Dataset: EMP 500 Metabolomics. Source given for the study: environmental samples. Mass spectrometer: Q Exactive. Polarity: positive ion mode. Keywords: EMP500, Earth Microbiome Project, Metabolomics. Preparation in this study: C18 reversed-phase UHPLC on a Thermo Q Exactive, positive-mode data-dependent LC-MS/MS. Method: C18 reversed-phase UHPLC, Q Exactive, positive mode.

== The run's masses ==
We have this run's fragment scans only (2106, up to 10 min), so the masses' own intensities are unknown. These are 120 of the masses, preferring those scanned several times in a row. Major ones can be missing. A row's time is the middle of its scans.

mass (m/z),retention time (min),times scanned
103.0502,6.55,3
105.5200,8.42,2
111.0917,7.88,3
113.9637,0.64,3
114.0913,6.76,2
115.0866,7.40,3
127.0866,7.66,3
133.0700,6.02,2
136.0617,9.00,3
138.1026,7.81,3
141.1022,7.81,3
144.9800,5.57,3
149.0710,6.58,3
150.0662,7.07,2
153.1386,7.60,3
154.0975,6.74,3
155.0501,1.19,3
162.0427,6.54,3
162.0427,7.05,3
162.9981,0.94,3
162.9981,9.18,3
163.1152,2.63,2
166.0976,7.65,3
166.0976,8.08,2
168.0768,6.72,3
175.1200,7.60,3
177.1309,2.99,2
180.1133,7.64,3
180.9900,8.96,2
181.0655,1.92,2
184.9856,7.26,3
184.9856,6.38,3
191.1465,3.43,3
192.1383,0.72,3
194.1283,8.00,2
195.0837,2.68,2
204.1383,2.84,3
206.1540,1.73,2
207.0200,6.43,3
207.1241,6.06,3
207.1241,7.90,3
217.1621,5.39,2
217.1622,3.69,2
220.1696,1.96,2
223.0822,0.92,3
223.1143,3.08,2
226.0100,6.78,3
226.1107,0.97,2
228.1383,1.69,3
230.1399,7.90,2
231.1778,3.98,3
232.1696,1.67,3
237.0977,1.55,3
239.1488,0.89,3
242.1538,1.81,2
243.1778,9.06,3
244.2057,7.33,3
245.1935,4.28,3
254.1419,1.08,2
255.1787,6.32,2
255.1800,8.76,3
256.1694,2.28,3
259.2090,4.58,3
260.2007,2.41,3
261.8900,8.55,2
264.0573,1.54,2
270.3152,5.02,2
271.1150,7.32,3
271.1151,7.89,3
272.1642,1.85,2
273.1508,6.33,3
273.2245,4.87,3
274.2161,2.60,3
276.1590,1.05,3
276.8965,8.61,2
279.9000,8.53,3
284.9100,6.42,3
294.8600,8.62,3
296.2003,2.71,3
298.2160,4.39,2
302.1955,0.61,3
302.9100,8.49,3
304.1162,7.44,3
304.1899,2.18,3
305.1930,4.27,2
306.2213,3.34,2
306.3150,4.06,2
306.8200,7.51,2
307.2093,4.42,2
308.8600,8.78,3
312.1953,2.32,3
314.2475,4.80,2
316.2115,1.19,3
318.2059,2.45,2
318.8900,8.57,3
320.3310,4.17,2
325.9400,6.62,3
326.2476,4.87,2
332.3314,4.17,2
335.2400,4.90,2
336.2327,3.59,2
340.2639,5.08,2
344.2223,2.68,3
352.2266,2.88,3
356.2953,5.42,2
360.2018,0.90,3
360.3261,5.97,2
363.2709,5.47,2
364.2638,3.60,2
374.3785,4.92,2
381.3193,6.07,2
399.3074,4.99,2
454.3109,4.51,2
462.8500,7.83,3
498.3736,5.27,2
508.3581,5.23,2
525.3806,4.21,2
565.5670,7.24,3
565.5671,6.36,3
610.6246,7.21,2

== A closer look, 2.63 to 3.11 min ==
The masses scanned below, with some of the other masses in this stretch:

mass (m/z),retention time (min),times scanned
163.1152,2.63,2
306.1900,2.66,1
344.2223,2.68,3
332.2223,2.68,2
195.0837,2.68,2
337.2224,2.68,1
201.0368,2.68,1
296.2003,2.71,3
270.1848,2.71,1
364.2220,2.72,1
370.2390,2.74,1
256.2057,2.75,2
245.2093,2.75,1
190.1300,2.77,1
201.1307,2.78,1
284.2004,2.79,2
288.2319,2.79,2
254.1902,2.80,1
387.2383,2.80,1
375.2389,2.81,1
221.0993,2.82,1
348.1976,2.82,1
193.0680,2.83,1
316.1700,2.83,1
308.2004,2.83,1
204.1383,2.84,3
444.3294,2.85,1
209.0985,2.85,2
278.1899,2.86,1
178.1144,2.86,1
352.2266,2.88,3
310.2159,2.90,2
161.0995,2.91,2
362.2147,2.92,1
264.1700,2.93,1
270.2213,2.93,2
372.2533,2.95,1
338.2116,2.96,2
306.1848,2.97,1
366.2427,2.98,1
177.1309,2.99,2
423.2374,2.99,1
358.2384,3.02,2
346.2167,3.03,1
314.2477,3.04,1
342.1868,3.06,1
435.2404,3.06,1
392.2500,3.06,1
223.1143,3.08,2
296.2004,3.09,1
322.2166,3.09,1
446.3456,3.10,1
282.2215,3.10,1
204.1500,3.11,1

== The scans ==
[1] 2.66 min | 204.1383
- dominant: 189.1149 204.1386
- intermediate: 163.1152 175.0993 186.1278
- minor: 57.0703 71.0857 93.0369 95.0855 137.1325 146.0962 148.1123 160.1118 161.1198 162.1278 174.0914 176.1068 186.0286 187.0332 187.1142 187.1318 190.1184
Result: Composition C13H18NO+; not identified further. Confidence 0.99.
Peaks:
  m/z 204.1386 precursor
  m/z 189.1149 C12H15NO+•
  m/z 186.1278 C13H16N+ (H2O lost)
  m/z 176.1068 C11H14NO+ (C2H4 lost)
  m/z 175.0993 C11H13NO+•
  m/z 174.0914 C11H12NO+ (C2H6 lost)
  m/z 57.0703 C4H9+ (C9H9NO lost)

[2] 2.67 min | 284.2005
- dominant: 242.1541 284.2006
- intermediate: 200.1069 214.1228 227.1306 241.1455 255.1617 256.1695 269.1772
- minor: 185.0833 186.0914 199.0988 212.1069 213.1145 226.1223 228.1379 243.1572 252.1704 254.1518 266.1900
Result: Composition C19H26NO+; not identified further. Confidence 0.99.
Peaks:
  m/z 284.2006 precursor
  m/z 269.1772 C18H23NO+•
  m/z 266.1900 C19H24N+ (H2O lost)
  m/z 256.1695 C17H22NO+ (C2H4 lost)
  m/z 255.1617 C17H21NO+•
  m/z 242.1541 C16H20NO+ (C3H6 lost)
  m/z 241.1455 C16H19NO+•
  m/z 228.1379 C15H18NO+ (C4H8 lost)
  m/z 227.1306 C15H17NO+•
  m/z 214.1228 C14H16NO+ (C5H10 lost)
  m/z 212.1069 C14H14NO+ (C5H12 lost)
  m/z 200.1069 C13H14NO+ (C6H12 lost)
  m/z 186.0914 C12H12NO+ (C7H14 lost)

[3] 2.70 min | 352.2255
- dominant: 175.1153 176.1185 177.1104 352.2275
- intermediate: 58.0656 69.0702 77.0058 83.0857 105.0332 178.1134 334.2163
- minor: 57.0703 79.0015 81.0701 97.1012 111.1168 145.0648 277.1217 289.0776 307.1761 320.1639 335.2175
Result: Precursor loses H2O to 334.2163. Low-mass fragments fit 83.0857 C6H11+, 69.0702 C5H9+, 58.0656 C3H8N+.

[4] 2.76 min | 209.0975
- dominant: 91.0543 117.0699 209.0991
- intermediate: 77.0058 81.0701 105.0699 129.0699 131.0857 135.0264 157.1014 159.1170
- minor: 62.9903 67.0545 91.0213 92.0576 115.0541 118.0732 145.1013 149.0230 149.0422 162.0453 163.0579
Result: Low-mass fragments fit 159.1170 C12H15+, 145.1013 C11H13+, 131.0857 C10H11+, 129.0699 C10H9+, 117.0699 C9H9+, 91.0543 C7H7+. Often a marker: 91.0543 (benzyl or tropylium); isomers are possible.

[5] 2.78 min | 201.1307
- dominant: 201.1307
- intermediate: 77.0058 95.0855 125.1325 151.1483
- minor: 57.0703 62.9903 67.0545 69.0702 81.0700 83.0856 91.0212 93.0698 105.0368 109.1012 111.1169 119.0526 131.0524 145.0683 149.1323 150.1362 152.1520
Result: Composition C11H21OS+; not identified further. Confidence 0.99.
Peaks:
  m/z 201.1307 precursor
  m/z 151.1483 C11H19+ (H2OS lost)
  m/z 149.1323 C11H17+
  m/z 145.0683 C7H13OS+ (C4H8 lost)
  m/z 131.0524 C6H11OS+ (C5H10 lost)
  m/z 125.1325 C9H17+ (C2H4OS lost)
  m/z 119.0526 C5H11OS+ (C6H10 lost)
  m/z 111.1169 C8H15+ (C3H6OS lost)
  m/z 109.1012 C8H13+ (C3H8OS lost)
  m/z 105.0368 C4H9OS+ (C7H12 lost)
  m/z 95.0855 C7H11+ (C4H10OS lost)
  m/z 93.0698 C7H9+
  m/z 91.0212 C3H7OS+ (C8H14 lost)
  m/z 83.0856 C6H11+ (C5H10OS lost)
  m/z 81.0700 C6H9+ (C5H12OS lost)
  m/z 77.0058 C2H5OS+ (C9H16 lost)
  m/z 69.0702 C5H9+ (C6H12OS lost)
  m/z 67.0545 C5H7+ (C6H14OS lost)
  m/z 62.9903 CH3OS+ (C10H18 lost)
  m/z 57.0703 C4H9+ (C7H12OS lost)

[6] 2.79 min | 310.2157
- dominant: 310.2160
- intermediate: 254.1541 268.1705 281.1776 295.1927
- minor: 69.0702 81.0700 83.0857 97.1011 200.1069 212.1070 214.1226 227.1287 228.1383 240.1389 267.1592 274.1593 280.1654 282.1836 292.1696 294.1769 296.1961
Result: Likely formula C21H27NO ([M+H]+, ion C21H28NO+). Confidence 0.85.
Candidates for C21H27NO [M+H]+, with the chance of each:
  Pseudopteroxazole, CC(C)=CC1CC(C)C2CCC(C)c3c2c1c(C)c1ncoc31: 0.11
  other: 0.89
Peaks:
  m/z 310.2160 precursor
  m/z 295.1927 C20H25NO+•
  m/z 281.1776 C19H23NO+•
  m/z 268.1705 C18H22NO+ (C3H6 lost)
  m/z 254.1541 C17H20NO+ (C4H8 lost)
  m/z 240.1389 C16H18NO+ (C5H10 lost)
  m/z 228.1383 C15H18NO+ (C6H10 lost)
  m/z 214.1226 C14H16NO+ (C7H12 lost)
  m/z 212.1070 C14H14NO+ (C7H14 lost)
  m/z 200.1069 C13H14NO+ (C8H14 lost)
  m/z 97.1011 C7H13+
  m/z 83.0857 C6H11+
  m/z 81.0700 C6H9+
  m/z 69.0702 C5H9+

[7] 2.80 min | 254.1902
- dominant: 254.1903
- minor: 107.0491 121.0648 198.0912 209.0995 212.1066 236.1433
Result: Ion formula probably C18H24N+. May be an in-source fragment.

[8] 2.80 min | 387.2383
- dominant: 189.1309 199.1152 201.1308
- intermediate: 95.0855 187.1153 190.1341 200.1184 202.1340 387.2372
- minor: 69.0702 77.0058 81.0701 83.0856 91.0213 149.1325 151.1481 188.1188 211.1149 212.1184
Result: Ion formula probably C20H35O7+. This ion alone may not settle the call. Much of the strong signal is not assigned to this ion.

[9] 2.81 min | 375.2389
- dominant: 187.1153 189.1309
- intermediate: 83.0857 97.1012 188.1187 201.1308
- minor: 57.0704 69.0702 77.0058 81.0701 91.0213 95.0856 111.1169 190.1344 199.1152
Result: Ranked ion formulas (unconfirmed): C20H39O2S2+, score 0.28. Low-mass fragments fit 97.1012 C7H13+, 83.0857 C6H11+.

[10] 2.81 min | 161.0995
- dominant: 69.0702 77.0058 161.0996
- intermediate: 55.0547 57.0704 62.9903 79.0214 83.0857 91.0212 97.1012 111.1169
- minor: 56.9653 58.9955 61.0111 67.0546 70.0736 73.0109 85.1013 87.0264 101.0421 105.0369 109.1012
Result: Likely formula C8H16OS ([M+H]+, ion C8H17OS+). Confidence 0.85.
Candidates for C8H16OS [M+H]+, with the chance of each:
  1-sulfinyloctane, CCCCCCCC=S=O: 0.22
  3-butyl-1-oxido-2,3,4,5-tetrahydrothiophen-1-ium, CCCCC1CC[S+]([O-])C1: 0.04
  2,4,6-trimethylthiane 1-oxide, CC1CC(C)S(=O)C(C)C1: 0.04
  other: 0.70
Peaks:
  m/z 161.0996 precursor
  m/z 111.1169 C8H15+ (H2OS lost)
  m/z 109.1012 C8H13+
  m/z 101.0421 C5H9S+ (C3H8O lost)
  m/z 97.1012 C7H13+ (CH4OS lost)
  m/z 91.0212 C3H7OS+ (C5H10 lost)
  m/z 87.0264 C4H7S+ (C4H10O lost)
  m/z 83.0857 C6H11+ (C2H6OS lost)
  m/z 79.0214 C2H7OS+ (C6H10 lost)
  m/z 77.0058 C2H5OS+ (C6H12 lost)
  m/z 73.0109 C3H5S+ (C5H12O lost)
  m/z 69.0702 C5H9+ (C3H8OS lost)
  m/z 67.0546 C5H7+
  m/z 62.9903 CH3OS+ (C7H14 lost)
  m/z 57.0704 C4H9+ (C4H8OS lost)
  m/z 55.0547 C4H7+ (C4H10OS lost)

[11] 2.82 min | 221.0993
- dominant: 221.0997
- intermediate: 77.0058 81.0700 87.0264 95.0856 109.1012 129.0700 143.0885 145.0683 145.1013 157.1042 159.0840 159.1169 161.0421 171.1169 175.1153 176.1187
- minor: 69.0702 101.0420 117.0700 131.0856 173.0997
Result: Composition C13H17OS+; not identified further. This scan alone may not settle the call. Confidence 0.96.
Peaks:
  m/z 221.0997 precursor
  m/z 171.1169 C13H15+ (H2OS lost)
  m/z 161.0421 C10H9S+ (C3H8O lost)
  m/z 159.1169 C12H15+ (CH2OS lost)
  m/z 145.1013 C11H13+ (C2H4OS lost)
  m/z 145.0683 C7H13OS+ (C6H4 lost)
  m/z 131.0856 C10H11+ (C3H6OS lost)
  m/z 129.0700 C10H9+ (C3H8OS lost)
  m/z 117.0700 C9H9+ (C4H8OS lost)
  m/z 109.1012 C8H13+ (C5H4OS lost)
  m/z 101.0420 C5H9S+ (C8H8O lost)
  m/z 95.0856 C7H11+ (C6H6OS lost)
  m/z 87.0264 C4H7S+ (C9H10O lost)
  m/z 81.0700 C6H9+ (C7H8OS lost)
  m/z 77.0058 C2H5OS+ (C11H12 lost)
  m/z 69.0702 C5H9+ (C8H8OS lost)

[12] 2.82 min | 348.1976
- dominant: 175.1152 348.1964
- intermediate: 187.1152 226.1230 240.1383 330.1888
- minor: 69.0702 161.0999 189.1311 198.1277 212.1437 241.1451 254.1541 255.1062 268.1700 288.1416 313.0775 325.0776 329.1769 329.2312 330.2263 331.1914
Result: Ranked ion formulas (unconfirmed): C20H30NO2S+, score 0.54. The first would be C20H29NO2S as [M+H]+. Under C20H30NO2S+: fragment formulas: 330.1888 C20H28NOS+, 288.1416 C17H22NOS+, 254.1541 C17H20NO+, 240.1383 C16H18NO+, 226.1230 C15H16NO+, 198.1277 C14H16N+, 189.1311 C10H21OS+, 187.1152 C10H19OS+, 175.1152 C9H19OS+, 161.0999 C8H17OS+, 69.0702 C5H9+.

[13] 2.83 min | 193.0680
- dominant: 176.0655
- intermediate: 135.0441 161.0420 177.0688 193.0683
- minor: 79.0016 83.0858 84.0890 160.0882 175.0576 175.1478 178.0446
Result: Ranked ion formulas (unconfirmed): C11H13OS+, score 0.88.

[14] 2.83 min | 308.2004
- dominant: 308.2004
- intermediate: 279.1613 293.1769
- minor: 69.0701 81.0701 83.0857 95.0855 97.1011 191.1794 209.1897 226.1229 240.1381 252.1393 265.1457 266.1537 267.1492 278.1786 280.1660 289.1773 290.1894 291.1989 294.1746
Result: Ion formula probably C21H26NO+. Confidence 0.81.
Peaks:
  m/z 308.2004 precursor
  m/z 293.1769 C20H23NO+•
  m/z 290.1894 C21H24N+ (H2O lost)
  m/z 279.1613 C19H21NO+•
  m/z 266.1537 C18H20NO+ (C3H6 lost)
  m/z 265.1457 C18H19NO+•
  m/z 240.1381 C16H18NO+ (C5H8 lost)
  m/z 226.1229 C15H16NO+ (C6H10 lost)
  m/z 97.1011 C7H13+
  m/z 83.0857 C6H11+

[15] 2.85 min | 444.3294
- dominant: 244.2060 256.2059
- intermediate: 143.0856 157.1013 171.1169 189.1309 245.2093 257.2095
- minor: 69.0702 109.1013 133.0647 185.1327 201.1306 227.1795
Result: Low-mass fragments fit 171.1169 C13H15+, 157.1013 C12H13+, 143.0856 C11H11+.

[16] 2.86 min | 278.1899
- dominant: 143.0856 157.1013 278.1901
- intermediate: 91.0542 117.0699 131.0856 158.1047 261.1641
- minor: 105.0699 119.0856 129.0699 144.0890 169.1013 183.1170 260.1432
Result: Formula only (level 4): ion C20H24N+; adduct uncertain.
Peaks:
  m/z 278.1901 precursor
  m/z 261.1641 C20H21+ (NH3 lost)
  m/z 157.1013 C12H13+ (C8H11N lost)
  m/z 143.0856 C11H11+ (C9H13N lost)
  m/z 131.0856 C10H11+ (C10H13N lost)
  m/z 117.0699 C9H9+ (C11H15N lost)
  m/z 105.0699 C8H9+ (C12H15N lost)
  m/z 91.0542 C7H7+ (C13H17N lost)

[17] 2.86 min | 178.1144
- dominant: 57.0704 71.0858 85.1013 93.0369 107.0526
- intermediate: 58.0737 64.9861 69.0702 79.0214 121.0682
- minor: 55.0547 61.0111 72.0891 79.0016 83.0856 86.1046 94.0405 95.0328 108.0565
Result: Not annotated.

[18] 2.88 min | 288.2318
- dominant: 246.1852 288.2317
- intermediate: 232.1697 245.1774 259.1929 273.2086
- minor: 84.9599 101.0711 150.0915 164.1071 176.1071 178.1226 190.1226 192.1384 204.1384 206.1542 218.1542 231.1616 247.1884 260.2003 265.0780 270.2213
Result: Likely formula C19H29NO ([M+H]+, ion C19H30NO+). Confidence 0.87.
Peaks:
  m/z 288.2317 precursor
  m/z 273.2086 C18H27NO+•
  m/z 270.2213 C19H28N+ (H2O lost)
  m/z 260.2003 C17H26NO+ (C2H4 lost)
  m/z 259.1929 C17H25NO+•
  m/z 246.1852 C16H24NO+ (C3H6 lost)
  m/z 245.1774 C16H23NO+•
  m/z 232.1697 C15H22NO+ (C4H8 lost)
  m/z 218.1542 C14H20NO+ (C5H10 lost)
  m/z 206.1542 C13H20NO+ (C6H10 lost)
  m/z 204.1384 C13H18NO+ (C6H12 lost)
  m/z 192.1384 C12H18NO+ (C7H12 lost)
  m/z 190.1226 C12H16NO+ (C7H14 lost)
  m/z 178.1226 C11H16NO+ (C8H14 lost)
  m/z 176.1071 C11H14NO+ (C8H16 lost)
  m/z 164.1071 C10H14NO+ (C9H16 lost)
  m/z 150.0915 C9H12NO+ (C10H18 lost)

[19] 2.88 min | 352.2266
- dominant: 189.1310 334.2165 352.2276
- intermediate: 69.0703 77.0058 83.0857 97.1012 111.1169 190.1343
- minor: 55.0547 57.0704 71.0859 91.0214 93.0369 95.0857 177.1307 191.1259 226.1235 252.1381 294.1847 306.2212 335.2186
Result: Ion formula probably C23H30NO2+.

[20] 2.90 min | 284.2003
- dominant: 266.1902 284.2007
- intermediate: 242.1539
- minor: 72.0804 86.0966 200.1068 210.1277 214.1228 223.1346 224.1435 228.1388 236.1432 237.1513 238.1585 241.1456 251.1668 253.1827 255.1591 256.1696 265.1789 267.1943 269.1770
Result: Composition C19H26NO+; not identified further. Confidence 0.99.
Peaks:
  m/z 284.2007 precursor
  m/z 266.1902 C19H24N+ (H2O lost)
  m/z 242.1539 C16H20NO+ (C3H6 lost)
  m/z 228.1388 C15H18NO+ (C4H8 lost)
  m/z 224.1435 C16H18N+ (C3H8O lost)
  m/z 214.1228 C14H16NO+ (C5H10 lost)
  m/z 86.0966 C5H12N+ (C14H14O lost)

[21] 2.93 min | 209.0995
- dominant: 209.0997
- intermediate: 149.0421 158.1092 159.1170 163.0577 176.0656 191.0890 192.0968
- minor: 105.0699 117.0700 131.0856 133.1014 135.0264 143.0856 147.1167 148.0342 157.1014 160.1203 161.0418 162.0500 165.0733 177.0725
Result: Composition C12H17OS+; not identified further. Confidence 0.99.
Peaks:
  m/z 209.0997 precursor
  m/z 192.0968 C12H16S+•
  m/z 191.0890 C12H15S+ (H2O lost)
  m/z 177.0725 C11H13S+ (CH4O lost)
  m/z 176.0656 C11H12S+•
  m/z 165.0733 C10H13S+ (C2H4O lost)
  m/z 163.0577 C10H11S+ (C2H6O lost)
  m/z 162.0500 C10H10S+•
  m/z 161.0418 C10H9S+
  m/z 159.1170 C12H15+ (H2OS lost)
  m/z 158.1092 C12H14+•
  m/z 157.1014 C12H13+
  m/z 149.0421 C9H9S+ (C3H8O lost)
  m/z 147.1167 C11H15+ (CH2OS lost)
  m/z 143.0856 C11H11+
  m/z 135.0264 C8H7S+ (C4H10O lost)
  m/z 133.1014 C10H13+ (C2H4OS lost)
  m/z 131.0856 C10H11+ (C2H6OS lost)
  m/z 117.0700 C9H9+ (C3H8OS lost)
  m/z 105.0699 C8H9+ (C4H8OS lost)

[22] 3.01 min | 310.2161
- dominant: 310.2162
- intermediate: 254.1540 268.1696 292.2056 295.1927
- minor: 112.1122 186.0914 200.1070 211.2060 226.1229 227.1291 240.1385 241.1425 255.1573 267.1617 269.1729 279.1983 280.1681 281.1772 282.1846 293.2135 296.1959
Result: Likely formula C21H27NO ([M+H]+, ion C21H28NO+). Confidence 0.86.
Candidates for C21H27NO [M+H]+, with the chance of each:
  Pseudopteroxazole, CC(C)=CC1CC(C)C2CCC(C)c3c2c1c(C)c1ncoc31: 0.11
  other: 0.89
Peaks:
  m/z 310.2162 precursor
  m/z 295.1927 C20H25NO+•
  m/z 293.2135 C21H27N+•
  m/z 292.2056 C21H26N+ (H2O lost)
  m/z 282.1846 C19H24NO+ (C2H4 lost)
  m/z 281.1772 C19H23NO+•
  m/z 279.1983 C20H25N+•
  m/z 268.1696 C18H22NO+ (C3H6 lost)
  m/z 267.1617 C18H21NO+•
  m/z 254.1540 C17H20NO+ (C4H8 lost)
  m/z 240.1385 C16H18NO+ (C5H10 lost)
  m/z 226.1229 C15H16NO+ (C6H12 lost)
  m/z 200.1070 C13H14NO+ (C8H14 lost)
  m/z 186.0914 C12H12NO+ (C9H16 lost)
  m/z 112.1122 C7H14N+ (C14H14O lost)

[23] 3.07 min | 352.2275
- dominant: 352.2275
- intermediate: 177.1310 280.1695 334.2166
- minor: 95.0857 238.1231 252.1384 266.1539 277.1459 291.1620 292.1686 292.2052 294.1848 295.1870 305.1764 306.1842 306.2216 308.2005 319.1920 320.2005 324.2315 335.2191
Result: Ion formula probably C23H30NO2+. Confidence 0.56.
Peaks:
  m/z 352.2275 precursor
  m/z 334.2166 C23H28NO+ (H2O lost)
  m/z 324.2315 C22H30NO+ (CO lost)
  m/z 320.2005 C22H26NO+ (CH4O lost)
  m/z 308.2005 C21H26NO+ (C2H4O lost)
  m/z 306.2216 C22H28N+ (CH2O2 lost)
  m/z 306.1842 C21H24NO+ (C2H6O lost)
  m/z 294.1848 C20H24NO+ (C3H6O lost)
  m/z 292.2052 C21H26N+ (C2H4O2 lost)
  m/z 292.1686 C20H22NO+ (C3H8O lost)
  m/z 280.1695 C19H22NO+ (C4H8O lost)
  m/z 266.1539 C18H20NO+ (C5H10O lost)
  m/z 252.1384 C17H18NO+ (C6H12O lost)
  m/z 238.1231 C16H16NO+ (C7H14O lost)
  m/z 95.0857 C7H11+

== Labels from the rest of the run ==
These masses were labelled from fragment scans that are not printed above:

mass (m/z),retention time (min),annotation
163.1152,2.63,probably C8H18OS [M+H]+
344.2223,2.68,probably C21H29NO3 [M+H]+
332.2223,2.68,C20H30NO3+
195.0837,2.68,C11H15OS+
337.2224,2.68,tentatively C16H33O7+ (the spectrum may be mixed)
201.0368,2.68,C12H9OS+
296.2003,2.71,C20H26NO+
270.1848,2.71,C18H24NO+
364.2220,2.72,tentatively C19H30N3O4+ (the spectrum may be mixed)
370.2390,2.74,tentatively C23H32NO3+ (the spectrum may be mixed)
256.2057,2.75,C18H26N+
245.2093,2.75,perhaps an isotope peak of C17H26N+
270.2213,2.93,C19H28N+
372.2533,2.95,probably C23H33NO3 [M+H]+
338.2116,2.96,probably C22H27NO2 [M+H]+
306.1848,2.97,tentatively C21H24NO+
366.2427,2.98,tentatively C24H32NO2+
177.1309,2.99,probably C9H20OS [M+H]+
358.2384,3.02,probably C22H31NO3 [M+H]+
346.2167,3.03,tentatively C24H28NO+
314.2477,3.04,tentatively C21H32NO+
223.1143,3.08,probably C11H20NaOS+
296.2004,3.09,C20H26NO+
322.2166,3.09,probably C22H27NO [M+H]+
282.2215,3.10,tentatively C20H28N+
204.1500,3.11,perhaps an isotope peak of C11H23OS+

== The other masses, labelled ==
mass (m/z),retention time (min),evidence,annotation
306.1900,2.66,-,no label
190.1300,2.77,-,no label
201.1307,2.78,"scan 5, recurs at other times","C11H21OS+ (perhaps background, or a peak's tail)"
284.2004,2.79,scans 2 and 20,C19H26NO+
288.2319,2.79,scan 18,probably C19H29NO [M+H]+
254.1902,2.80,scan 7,tentatively C18H24N+
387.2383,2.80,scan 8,tentatively C20H35O7+ (the spectrum may be mixed)
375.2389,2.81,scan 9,no label
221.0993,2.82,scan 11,probably C13H17OS+
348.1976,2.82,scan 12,no label
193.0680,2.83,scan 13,no label
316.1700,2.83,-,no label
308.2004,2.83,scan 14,tentatively C21H26NO+
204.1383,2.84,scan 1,C13H18NO+
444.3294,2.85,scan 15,no label
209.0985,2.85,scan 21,C12H17OS+
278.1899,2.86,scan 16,C20H24N+
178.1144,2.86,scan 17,no label
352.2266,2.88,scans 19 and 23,tentatively C23H30NO2+
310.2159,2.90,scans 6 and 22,probably C21H27NO [M+H]+
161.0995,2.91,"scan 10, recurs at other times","probably C8H16OS [M+H]+ (perhaps background, or a peak's tail)"
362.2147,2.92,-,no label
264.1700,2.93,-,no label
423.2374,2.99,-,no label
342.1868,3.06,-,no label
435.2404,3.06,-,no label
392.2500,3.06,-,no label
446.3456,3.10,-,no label